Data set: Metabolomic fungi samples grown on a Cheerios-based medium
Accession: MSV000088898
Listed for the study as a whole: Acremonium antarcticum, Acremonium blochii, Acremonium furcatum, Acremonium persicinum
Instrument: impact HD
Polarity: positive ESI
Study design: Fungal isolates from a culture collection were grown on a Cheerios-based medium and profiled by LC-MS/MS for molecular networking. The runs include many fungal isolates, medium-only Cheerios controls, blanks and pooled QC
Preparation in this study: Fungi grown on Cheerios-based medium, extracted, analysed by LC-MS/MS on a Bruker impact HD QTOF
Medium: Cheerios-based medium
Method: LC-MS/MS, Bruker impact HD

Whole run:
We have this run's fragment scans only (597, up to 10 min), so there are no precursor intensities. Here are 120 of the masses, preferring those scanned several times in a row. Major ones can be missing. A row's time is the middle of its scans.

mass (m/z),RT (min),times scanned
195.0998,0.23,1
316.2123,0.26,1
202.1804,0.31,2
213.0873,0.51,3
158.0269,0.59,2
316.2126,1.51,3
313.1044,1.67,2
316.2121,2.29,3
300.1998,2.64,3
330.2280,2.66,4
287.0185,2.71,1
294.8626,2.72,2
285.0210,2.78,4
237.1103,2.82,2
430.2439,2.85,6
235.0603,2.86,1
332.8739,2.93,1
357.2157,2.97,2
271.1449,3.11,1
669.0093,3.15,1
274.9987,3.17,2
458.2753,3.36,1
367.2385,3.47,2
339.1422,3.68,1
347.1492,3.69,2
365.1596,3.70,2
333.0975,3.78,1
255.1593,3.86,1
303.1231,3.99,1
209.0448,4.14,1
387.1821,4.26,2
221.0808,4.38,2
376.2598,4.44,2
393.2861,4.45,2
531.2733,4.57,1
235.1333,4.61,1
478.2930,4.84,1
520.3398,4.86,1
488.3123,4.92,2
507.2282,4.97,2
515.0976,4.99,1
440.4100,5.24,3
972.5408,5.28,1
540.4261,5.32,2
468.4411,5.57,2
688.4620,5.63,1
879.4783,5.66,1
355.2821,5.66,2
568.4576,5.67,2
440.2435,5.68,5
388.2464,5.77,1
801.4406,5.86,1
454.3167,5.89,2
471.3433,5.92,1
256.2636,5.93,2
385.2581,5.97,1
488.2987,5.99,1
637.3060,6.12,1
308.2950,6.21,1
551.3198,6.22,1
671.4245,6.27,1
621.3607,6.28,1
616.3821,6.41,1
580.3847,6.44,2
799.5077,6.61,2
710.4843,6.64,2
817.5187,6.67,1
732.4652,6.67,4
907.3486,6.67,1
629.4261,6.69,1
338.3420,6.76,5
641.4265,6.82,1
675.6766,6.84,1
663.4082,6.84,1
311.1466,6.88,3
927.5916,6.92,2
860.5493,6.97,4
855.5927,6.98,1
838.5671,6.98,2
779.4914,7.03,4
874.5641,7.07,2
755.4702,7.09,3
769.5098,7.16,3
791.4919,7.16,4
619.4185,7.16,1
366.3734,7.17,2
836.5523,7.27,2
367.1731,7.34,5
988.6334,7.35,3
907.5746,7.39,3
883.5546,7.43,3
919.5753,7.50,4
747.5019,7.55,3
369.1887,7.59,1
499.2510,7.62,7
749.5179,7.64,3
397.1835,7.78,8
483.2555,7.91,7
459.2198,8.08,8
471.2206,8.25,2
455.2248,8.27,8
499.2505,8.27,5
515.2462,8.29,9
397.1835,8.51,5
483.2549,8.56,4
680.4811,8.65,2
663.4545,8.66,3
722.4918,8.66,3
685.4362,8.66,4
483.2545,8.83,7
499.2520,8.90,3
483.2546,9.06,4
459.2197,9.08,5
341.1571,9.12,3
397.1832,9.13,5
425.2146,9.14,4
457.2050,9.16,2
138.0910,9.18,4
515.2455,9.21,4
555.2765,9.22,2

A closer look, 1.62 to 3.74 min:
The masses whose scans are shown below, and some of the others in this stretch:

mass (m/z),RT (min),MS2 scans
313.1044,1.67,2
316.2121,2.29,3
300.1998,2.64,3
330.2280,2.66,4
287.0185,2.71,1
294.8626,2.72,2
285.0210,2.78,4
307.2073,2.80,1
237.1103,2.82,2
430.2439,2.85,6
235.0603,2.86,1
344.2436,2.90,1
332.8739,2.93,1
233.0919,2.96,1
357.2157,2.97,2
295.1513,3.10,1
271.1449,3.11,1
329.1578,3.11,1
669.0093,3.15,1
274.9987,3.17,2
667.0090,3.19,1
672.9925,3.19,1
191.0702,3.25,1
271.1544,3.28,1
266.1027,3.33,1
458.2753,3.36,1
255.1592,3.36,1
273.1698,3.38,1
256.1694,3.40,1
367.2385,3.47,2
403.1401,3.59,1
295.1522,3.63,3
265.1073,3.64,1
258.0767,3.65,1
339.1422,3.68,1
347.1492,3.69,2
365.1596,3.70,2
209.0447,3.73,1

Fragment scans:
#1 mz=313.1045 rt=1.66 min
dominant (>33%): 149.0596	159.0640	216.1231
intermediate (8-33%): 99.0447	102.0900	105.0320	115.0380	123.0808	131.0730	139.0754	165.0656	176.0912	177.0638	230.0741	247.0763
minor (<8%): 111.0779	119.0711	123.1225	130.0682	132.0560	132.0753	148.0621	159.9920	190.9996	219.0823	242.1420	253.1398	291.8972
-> Fragments with one fitting formula: 148.0621 C6H6N5+, 139.0754 C8H11O2+, 132.0560 C7H6N3+. No confident formula. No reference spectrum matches.

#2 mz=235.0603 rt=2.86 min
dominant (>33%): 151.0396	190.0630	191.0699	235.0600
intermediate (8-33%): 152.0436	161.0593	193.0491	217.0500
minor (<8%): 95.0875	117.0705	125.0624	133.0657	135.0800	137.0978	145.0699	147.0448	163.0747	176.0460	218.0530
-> Ion C12H11O5+, likely [M+H]+ of C12H10O5; structure open.
Structure candidates for C12H10O5 [M+H]+, most likely first:
Cc1cc(O)cc2oc(CC(=O)O)cc(=O)c12 (in silico): 9%
2-(5-hydroxy-7-methyl-2-oxochromen-4-yl)acetic acid, Cc1cc(O)c2c(CC(=O)O)cc(=O)oc2c1: 5%
COc1ccc2c(CC(=O)O)cc(=O)oc2c1: 3%
not listed: 83%

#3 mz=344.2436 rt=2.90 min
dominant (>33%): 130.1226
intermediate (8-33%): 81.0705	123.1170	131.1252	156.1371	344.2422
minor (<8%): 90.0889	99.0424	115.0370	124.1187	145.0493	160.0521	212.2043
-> Assigned ions: 130.1226 C7H16NO+, 123.1170 C9H15+, 81.0705 C6H9+. Ion C18H34NO5+, likely [M+H]+ of C18H33NO5; structure open.

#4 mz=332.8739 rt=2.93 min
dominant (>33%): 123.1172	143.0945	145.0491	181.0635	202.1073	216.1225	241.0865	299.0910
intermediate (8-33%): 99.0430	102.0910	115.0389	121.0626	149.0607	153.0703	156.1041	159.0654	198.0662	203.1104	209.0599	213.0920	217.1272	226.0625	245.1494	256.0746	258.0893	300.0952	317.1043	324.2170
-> Fragments with one fitting formula: 123.1172 C9H15+, 115.0389 C5H7O3+, 102.0910 C5H12NO+. No confident formula. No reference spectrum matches.

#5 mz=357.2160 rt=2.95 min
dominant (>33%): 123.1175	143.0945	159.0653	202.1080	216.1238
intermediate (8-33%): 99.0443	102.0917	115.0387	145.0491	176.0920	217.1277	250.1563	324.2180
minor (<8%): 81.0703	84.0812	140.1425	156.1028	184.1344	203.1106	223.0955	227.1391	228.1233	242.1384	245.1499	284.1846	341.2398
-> Reads as magnesium adduct ion (MgC17H34N2O2Cl+).

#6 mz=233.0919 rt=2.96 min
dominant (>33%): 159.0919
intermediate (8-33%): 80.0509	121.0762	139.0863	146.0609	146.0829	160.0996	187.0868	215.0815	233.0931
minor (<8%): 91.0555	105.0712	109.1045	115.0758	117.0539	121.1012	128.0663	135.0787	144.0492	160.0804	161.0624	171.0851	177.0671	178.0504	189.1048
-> Mass differences fit H2O to 215.0815, CH2O2 to 187.0868, C2H2O3 to 159.0919. Peaks explained: 215.0815 C12H11N2O2+, 187.0868 C11H11N2O+, 159.0919 C10H11N2+, 121.0762 C7H9N2+. Ion C12H13N2O3+, likely [M+H]+ of C12H12N2O3; structure open.

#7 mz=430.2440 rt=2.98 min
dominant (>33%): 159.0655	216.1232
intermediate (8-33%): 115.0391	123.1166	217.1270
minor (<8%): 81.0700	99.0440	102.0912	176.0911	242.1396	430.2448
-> Assigned product ions: 216.1232 C10H18NO4+, 159.0655 C7H11O4+, 123.1166 C9H15+. Likely COC(=O)CCC(=O)OCCN1C(C)(C)CC(OC(=O)CCC(=O)OC)CC1(C)C (C21H35NO8, [M+H]+). Class: Carboxylic acids and derivatives.
Structure candidates for C21H35NO8 [M+H]+, most likely first:
COC(=O)CCC(=O)OCCN1C(C)(C)CC(OC(=O)CCC(=O)OC)CC1(C)C: 78%
not listed: 22%

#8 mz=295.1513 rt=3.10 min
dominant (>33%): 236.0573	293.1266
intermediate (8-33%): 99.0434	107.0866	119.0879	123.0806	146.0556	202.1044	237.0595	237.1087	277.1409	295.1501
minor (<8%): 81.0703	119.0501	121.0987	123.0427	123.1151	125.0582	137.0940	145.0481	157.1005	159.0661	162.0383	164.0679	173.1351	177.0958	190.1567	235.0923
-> Tentative composition C12H19N6O3+. This spectrum alone may not be enough to confirm it. Much of the strong signal is not assigned to this ion.

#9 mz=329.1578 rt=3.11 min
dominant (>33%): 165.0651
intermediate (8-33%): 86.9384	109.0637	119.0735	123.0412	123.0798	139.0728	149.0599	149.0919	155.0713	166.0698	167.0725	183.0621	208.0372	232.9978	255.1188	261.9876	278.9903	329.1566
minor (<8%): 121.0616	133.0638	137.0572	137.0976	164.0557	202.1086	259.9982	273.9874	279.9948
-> Fragments with one fitting formula: 149.0919 C5H13N2O3+. No confident formula. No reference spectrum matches.

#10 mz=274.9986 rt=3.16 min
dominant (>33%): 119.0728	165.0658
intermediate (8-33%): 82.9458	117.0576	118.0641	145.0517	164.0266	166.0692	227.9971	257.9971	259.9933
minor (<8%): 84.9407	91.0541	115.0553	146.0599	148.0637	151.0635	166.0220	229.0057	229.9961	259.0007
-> Peaks explained: 165.0658 C8H9N2O2+, 164.0266 C9H7ClN+, 118.0641 C8H8N+, 82.9458 CHCl2+. Tentative composition C10H9Cl2N2O3+.

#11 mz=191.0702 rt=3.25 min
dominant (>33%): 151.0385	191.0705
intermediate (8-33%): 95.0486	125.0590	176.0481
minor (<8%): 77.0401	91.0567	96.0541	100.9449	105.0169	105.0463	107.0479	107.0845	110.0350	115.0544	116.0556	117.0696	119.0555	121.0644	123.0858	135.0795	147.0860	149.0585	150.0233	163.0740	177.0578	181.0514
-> Tentative composition C11H11O3+. A better scan would help confirm this.
Structure candidates for C11H10O3 [M+H]+, most likely first:
7-Hydroxy-3,5-dimethyl-1H-isochromen-1-one, Cc1cc2c(C)cc(O)cc2c(=O)o1: 10%
4-methoxy-6-methylindene-1,3-dione, COc1cc(C)cc2c1C(=O)CC2=O: 3%
not listed: 87%

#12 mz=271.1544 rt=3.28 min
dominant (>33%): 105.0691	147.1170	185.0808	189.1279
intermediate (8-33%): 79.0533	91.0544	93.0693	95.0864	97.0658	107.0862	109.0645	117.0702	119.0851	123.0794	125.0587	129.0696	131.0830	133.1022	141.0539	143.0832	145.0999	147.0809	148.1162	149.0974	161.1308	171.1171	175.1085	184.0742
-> Assigned ions: 147.1170 C11H15+, 105.0691 C8H9+. The ion is C14H23O5+.
Structure candidates for C14H22O5 [M+H]+, most likely first:
COC(=O)CC1C2C3OC3C1C(C)(CO)C2(C)CO: 15%
not listed: 85%

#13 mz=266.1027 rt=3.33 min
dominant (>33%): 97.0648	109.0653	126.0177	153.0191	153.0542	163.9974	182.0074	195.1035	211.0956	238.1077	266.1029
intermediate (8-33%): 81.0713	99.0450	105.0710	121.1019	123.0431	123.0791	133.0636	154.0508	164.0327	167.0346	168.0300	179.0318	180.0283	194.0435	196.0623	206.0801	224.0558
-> Mass differences fit CO to 238.1077, C3H6 to 224.0558, C2H4O2 to 206.0801. Fragments: 238.1077 C12H16NO4+, 211.0956 C11H15O4+, 182.0074 C7H4NO5+, 153.0542 C8H9O3+, 153.0191 C7H5O4+, 126.0177 C5H4NO3+. Tentative composition C13H16NO5+.

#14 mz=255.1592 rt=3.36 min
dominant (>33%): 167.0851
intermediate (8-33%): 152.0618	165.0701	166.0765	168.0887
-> Tentative composition C14H23O4+. A better scan would help confirm this.

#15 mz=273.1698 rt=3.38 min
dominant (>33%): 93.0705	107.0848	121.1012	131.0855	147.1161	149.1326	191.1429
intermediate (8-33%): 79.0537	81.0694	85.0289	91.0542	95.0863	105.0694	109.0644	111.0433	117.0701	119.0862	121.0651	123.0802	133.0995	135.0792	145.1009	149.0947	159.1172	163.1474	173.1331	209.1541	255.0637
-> Assigned ions: 149.1326 C11H17+, 147.1161 C11H15+, 107.0848 C8H11+, 93.0705 C7H9+. Ion C14H25O5+, likely [M+H]+ of C14H24O5; structure open.

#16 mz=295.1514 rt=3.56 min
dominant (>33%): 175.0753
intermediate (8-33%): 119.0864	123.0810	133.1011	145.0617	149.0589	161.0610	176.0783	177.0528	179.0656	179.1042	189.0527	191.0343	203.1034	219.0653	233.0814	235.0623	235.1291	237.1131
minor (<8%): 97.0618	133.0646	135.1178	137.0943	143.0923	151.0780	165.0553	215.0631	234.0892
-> Mass differences fit C2H4O2 to 235.1291. Fragments with one fitting formula: 143.0923 C5H11N4O+, 133.1011 C10H13+. No confident formula. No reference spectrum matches.

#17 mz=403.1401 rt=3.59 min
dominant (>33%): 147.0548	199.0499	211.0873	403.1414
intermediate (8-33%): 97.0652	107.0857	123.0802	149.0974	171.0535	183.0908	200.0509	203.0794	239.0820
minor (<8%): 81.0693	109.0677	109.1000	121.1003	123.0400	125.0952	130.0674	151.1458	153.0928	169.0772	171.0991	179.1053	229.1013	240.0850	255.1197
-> Peaks explained: 211.0873 C13H11N2O+, 199.0499 C11H7N2O2+, 147.0548 C8H7N2O+. Ion C22H19N4O4+, likely [M+H]+ of C22H18N4O4; structure open.
Structure candidates for C22H18N4O4 [M+H]+, most likely first:
chaetominine, CC1C(=O)N2c3ccccc3C3(O)CC(n4cnc5ccccc5c4=O)C(=O)N1C23: 40%
Tryptoquivaline F, CC1NC2N(C1=O)c1ccccc1C21CC(n2cnc3ccccc3c2=O)C(=O)O1: 12%
not listed: 48%

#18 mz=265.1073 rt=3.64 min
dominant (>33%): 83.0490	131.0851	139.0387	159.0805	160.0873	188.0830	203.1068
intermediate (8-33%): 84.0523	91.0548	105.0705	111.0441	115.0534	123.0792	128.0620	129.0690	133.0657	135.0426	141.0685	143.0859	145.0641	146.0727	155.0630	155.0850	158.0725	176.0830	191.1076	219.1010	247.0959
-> Fragment formulas: 203.1068 C13H15O2+, 159.0805 C11H11O+, 145.0641 C10H9O+, 139.0387 C7H7O3+, 131.0851 C10H11+, 83.0490 C5H7O+. Ion C14H17O5+, likely [M+H]+ of C14H16O5; structure open.
Structure candidates for C14H16O5 [M+H]+, most likely first:
Infectopyrone, COc1cc(C(C)=CC(C)=CC(=O)O)oc(=O)c1C: 19%
not listed: 81%

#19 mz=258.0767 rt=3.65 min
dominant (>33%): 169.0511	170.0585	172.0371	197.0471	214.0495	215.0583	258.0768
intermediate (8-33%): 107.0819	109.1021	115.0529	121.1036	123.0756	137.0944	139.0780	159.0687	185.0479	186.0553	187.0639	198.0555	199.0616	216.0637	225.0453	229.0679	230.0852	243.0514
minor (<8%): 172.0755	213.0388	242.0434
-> Mass differences fit C2H4O2 to 198.0555. Tentative composition C14H12NO4+. A better scan would help confirm this.

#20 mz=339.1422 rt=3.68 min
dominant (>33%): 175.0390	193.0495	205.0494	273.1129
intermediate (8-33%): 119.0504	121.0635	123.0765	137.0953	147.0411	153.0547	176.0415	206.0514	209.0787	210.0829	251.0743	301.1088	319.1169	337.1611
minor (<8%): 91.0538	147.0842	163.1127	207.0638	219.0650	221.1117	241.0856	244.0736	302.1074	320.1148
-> Fragments with one fitting formula: 153.0547 C8H9O3+, 91.0538 C7H7+. No confident formula. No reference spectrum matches.

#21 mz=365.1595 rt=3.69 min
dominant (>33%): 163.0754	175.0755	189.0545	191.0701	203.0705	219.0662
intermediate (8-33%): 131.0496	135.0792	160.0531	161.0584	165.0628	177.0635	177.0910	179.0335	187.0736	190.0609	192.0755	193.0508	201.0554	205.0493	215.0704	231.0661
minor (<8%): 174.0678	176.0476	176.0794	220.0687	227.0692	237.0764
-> Assigned product ions: 191.0701 C11H11O3+, 163.0754 C10H11O2+. Ion C19H25O7+, likely [M+H]+ of C19H24O7; structure open.

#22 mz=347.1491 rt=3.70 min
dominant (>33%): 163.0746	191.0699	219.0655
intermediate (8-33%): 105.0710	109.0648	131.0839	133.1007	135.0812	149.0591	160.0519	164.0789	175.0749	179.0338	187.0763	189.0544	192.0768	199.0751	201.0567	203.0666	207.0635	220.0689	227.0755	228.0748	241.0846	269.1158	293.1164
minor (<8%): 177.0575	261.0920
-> Elutes with scan 21, and the two masses fit one molecule, C19H24O7, as [M+H]+ there and [M+H-H2O]+ here. So this ion is probably C19H23O6+.
Structure candidates for C19H22O6 [M+H]+, most likely first:
COc1cc(O)c2c(c1)C=CCC(O)CC(=O)C=CC(C)COC2=O: 10%
COc1cc(O)c2c(c1)C=CCCC(O)C(=O)C=CCC(C)OC2=O: 7%
COc1cc(O)c2c(c1)C=CCC1OC1C(=O)CCCC(C)OC2=O: 4%
not listed: 79%

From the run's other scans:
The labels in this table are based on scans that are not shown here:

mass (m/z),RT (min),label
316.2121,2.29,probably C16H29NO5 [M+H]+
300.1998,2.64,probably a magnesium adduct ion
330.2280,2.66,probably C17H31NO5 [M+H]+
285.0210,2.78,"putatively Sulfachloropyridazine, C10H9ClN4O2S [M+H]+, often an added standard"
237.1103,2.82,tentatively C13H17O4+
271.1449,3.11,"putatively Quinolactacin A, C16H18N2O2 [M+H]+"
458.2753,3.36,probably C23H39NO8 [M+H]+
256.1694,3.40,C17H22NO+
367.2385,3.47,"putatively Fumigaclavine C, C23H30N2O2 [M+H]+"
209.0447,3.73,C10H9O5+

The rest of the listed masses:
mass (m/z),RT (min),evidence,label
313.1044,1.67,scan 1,unlabelled
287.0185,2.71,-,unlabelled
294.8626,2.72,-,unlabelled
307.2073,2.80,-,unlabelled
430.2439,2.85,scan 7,"likely COC(=O)CCC(=O)OCCN1C(C)(C)CC(OC(=O)CCC(=O)OC)CC1(C)C, C21H35NO8 [M+H]+, usually a lab contaminant"
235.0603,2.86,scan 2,probably C12H10O5 [M+H]+
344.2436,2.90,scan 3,probably C18H33NO5 [M+H]+
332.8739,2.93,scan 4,unlabelled
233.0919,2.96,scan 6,probably C12H12N2O3 [M+H]+
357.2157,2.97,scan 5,probably a magnesium adduct ion
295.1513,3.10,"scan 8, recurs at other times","tentatively C12H19N6O3+ (the spectrum may be mixed) (perhaps background, or a peak's tail)"
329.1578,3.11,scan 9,unlabelled
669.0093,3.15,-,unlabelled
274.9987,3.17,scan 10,tentatively C10H9Cl2N2O3+
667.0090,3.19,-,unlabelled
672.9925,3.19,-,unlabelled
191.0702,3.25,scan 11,tentatively C11H11O3+
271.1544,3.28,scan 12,C14H23O5+
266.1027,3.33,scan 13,tentatively C13H16NO5+
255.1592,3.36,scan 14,tentatively C14H23O4+
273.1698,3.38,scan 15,probably C14H24O5 [M+H]+
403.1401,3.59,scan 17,probably C22H18N4O4 [M+H]+
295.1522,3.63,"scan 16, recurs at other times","unlabelled (perhaps background, or a peak's tail)"
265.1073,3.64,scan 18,probably C14H16O5 [M+H]+
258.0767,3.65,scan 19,tentatively C14H12NO4+
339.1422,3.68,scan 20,unlabelled
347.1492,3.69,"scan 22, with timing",probably [M+H-H2O]+ of the molecule that gives 365.1596 (C19H24O7)
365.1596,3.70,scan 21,probably C19H24O7 [M+H]+

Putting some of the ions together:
- At 3.70 min, 2 masses probably come from one molecule, C19H24O7: 365.1596 [M+H]+ and 347.1492 [M+H-H2O]+.